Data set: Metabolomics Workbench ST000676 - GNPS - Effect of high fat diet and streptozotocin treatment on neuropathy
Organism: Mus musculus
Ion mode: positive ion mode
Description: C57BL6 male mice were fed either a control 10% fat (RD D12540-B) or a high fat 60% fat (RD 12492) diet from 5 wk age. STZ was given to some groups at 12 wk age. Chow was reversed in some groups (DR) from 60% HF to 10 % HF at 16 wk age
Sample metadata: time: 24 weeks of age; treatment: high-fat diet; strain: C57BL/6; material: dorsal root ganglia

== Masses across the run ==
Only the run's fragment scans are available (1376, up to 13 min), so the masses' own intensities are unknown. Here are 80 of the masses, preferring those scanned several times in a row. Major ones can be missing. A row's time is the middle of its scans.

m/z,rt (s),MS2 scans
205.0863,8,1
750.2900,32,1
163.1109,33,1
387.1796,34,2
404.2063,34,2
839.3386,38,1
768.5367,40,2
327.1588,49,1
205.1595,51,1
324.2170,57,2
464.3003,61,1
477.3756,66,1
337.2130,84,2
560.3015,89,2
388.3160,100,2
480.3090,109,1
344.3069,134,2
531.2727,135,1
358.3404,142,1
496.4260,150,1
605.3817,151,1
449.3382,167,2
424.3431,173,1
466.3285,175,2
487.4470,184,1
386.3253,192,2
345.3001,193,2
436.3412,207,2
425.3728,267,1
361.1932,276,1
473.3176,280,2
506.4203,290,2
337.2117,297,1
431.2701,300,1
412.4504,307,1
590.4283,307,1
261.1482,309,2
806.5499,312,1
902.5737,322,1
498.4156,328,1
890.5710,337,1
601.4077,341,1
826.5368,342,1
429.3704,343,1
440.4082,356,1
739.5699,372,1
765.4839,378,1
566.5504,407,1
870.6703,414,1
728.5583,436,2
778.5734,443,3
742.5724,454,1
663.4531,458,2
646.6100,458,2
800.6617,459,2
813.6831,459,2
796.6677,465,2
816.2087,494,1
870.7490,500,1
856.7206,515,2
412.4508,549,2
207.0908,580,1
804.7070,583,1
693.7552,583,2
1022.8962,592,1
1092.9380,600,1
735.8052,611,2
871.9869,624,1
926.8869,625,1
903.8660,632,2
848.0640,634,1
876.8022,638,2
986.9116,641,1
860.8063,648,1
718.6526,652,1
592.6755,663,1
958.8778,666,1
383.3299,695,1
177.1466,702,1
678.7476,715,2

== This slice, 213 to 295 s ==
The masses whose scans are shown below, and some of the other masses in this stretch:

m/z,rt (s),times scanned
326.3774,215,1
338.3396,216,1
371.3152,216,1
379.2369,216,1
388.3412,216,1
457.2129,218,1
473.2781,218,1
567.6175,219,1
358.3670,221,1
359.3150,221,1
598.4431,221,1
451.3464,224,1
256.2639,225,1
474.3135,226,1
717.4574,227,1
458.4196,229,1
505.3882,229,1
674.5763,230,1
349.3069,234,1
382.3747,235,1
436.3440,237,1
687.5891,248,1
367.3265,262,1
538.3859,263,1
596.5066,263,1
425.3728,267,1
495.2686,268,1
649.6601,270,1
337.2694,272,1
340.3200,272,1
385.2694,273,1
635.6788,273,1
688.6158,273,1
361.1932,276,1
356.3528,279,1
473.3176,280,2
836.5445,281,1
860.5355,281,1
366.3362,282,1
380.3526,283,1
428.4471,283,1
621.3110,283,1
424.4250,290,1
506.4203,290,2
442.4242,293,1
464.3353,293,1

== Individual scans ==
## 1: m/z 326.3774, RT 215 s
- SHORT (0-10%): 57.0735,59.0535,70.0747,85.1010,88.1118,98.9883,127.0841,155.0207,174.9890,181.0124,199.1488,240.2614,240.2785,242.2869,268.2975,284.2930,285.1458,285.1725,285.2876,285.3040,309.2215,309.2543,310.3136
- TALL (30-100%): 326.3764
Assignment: By mass alone: 88.1118 C5H14N+, 85.1010 C6H13+.

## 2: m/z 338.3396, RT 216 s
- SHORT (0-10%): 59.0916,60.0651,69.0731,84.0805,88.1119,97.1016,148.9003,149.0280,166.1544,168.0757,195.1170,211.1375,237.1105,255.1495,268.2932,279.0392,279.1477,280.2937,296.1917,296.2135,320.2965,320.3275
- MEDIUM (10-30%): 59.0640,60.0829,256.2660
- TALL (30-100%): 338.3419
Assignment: Ion formula probably C22H44NO+. This scan alone may not settle the call.

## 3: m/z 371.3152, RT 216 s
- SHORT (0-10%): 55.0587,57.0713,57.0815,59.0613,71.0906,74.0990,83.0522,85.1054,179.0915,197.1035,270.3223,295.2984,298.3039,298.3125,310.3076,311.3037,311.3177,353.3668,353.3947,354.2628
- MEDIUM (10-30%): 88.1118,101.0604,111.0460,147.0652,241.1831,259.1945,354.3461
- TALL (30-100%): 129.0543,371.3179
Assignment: By mass alone: 101.0604 C5H9O2+, 88.1118 C5H14N+.

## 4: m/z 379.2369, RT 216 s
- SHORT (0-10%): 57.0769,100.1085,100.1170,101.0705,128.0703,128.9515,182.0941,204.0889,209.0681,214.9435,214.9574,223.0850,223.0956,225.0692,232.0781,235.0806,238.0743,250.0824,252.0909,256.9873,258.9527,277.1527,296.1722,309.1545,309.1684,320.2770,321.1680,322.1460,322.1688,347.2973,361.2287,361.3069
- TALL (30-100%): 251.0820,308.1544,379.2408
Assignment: Ranked ion formulas (unconfirmed): C24H31N2O2+ 0.69. Top candidate: [M+H]+ of C24H30N2O2. Assuming C24H31N2O2+: assigned product ions: 361.2287 C24H29N2O+, 251.0820 C15H11N2O2+.

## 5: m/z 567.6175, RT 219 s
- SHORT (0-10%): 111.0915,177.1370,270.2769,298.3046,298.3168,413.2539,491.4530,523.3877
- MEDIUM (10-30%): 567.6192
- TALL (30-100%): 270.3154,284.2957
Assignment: Ranked ion formulas (unconfirmed): C37H79N2O+ 0.46.

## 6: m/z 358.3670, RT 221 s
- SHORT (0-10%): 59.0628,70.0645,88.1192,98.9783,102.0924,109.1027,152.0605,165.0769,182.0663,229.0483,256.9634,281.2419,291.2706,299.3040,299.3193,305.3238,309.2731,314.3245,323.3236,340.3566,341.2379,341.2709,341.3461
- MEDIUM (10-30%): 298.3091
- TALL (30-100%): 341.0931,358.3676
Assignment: Ion formula probably C22H48NO2+.

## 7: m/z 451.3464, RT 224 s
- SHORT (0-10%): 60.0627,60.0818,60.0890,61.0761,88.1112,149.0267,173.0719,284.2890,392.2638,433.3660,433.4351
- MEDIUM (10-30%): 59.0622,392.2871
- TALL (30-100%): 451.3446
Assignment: By mass alone: 88.1112 C5H14N+, 61.0761 C2H9N2+.

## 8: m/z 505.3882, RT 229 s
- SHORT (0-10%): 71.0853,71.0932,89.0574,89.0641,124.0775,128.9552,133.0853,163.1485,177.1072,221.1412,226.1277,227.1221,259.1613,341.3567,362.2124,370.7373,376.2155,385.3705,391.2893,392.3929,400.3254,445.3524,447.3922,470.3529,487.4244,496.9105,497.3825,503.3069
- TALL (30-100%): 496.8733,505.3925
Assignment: By mass alone: 163.1485 C12H19+, 71.0853 C5H11+.

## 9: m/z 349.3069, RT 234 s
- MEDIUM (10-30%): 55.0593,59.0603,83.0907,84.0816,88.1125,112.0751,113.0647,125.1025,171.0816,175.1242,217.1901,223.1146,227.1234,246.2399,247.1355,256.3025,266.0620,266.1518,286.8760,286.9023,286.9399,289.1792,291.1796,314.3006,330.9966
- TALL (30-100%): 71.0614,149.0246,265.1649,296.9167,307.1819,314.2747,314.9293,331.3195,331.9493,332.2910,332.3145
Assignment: By mass alone: 88.1125 C5H14N+, 59.0603 C2H7N2+.

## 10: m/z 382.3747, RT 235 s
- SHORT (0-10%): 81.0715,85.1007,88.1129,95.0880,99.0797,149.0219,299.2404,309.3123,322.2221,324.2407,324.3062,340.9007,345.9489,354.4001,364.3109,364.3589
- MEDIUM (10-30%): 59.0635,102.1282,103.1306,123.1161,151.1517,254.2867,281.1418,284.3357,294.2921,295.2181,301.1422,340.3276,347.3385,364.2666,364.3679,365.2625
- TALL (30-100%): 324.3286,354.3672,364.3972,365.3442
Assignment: Neutral losses: H2O + NH3 to 347.3385, C3H6 to 340.3276. By mass alone: 123.1161 C9H15+, 102.1282 C6H16N+, 85.1007 C6H13+.

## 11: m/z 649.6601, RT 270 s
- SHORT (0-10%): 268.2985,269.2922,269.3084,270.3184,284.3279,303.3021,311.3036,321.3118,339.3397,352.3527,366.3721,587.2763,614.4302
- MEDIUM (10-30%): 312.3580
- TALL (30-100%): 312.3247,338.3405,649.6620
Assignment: Fragments: 338.3405 C22H44NO+, 312.3247 C20H42NO+, 311.3036 C19H39N2O+, 268.2985 C18H38N+. Ion formula probably C42H85N2O2+. Estimated probability 0.62.

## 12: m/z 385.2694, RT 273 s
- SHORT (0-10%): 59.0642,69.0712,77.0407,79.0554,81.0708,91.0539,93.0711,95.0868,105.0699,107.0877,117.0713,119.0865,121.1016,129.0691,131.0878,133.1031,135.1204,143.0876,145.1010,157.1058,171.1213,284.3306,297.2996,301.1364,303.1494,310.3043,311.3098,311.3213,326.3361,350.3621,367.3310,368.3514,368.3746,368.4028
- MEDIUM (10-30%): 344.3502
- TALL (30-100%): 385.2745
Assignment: By mass alone: 145.1010 C11H13+, 129.0691 C10H9+, 121.1016 C9H13+, 105.0699 C8H9+, 91.0539 C7H7+.

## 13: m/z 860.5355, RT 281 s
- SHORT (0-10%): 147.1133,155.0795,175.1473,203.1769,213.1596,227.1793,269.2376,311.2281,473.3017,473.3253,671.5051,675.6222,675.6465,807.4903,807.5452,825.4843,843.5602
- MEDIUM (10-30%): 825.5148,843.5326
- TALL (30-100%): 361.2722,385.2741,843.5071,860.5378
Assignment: Ion formula probably C46H80NNaO10P+. Another ion of the same compound would help confirm this. Estimated probability 0.62.

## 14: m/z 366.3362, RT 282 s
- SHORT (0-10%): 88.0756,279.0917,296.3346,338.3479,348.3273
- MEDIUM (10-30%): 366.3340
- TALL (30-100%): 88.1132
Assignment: Ion formula probably C23H44NO2+. Another ion of the same compound would help confirm this.

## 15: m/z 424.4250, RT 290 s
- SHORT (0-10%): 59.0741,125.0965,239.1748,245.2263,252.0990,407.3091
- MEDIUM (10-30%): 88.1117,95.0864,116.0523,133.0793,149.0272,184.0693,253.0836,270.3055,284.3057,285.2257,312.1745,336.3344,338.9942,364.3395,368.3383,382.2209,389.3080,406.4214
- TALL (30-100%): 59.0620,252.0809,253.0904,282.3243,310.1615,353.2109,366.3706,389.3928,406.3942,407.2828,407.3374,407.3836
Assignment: By mass alone: 125.0965 C8H13O+, 88.1117 C5H14N+.

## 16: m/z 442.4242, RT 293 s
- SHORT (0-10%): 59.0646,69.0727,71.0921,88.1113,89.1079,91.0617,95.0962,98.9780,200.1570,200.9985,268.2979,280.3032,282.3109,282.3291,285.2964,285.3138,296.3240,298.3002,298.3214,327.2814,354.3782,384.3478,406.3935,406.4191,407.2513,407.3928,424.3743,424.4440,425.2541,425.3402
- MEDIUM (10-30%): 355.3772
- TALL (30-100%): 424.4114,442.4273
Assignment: Ion formula C27H56NO3+; adduct and structure open. This scan alone may not settle the call.

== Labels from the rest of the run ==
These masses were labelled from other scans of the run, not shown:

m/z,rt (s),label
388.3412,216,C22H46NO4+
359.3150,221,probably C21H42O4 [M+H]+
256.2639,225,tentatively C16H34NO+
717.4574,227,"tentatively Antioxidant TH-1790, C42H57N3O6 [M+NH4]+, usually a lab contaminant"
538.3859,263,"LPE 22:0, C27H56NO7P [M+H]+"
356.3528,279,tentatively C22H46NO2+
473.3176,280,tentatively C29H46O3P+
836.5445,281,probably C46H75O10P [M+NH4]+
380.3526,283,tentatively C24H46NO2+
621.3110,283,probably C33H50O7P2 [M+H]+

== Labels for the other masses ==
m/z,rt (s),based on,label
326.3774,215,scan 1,unknown
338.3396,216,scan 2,tentatively C22H44NO+
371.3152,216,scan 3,unknown
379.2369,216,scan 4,unknown
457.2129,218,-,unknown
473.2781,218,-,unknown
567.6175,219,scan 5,unknown
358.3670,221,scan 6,tentatively C22H48NO2+
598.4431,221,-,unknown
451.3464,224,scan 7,unknown
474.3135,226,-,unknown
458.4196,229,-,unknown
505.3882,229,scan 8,unknown
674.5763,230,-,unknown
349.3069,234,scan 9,unknown
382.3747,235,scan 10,unknown
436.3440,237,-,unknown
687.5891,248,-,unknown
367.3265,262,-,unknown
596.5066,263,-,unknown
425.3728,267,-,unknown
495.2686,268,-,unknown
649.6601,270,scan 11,tentatively C42H85N2O2+
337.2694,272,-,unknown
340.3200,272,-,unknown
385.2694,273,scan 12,unknown
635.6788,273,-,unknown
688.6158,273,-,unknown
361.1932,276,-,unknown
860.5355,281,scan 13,tentatively C46H80NNaO10P+
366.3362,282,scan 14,tentatively C23H44NO2+
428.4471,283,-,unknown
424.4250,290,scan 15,unknown
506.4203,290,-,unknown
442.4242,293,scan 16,probably C27H56NO3+
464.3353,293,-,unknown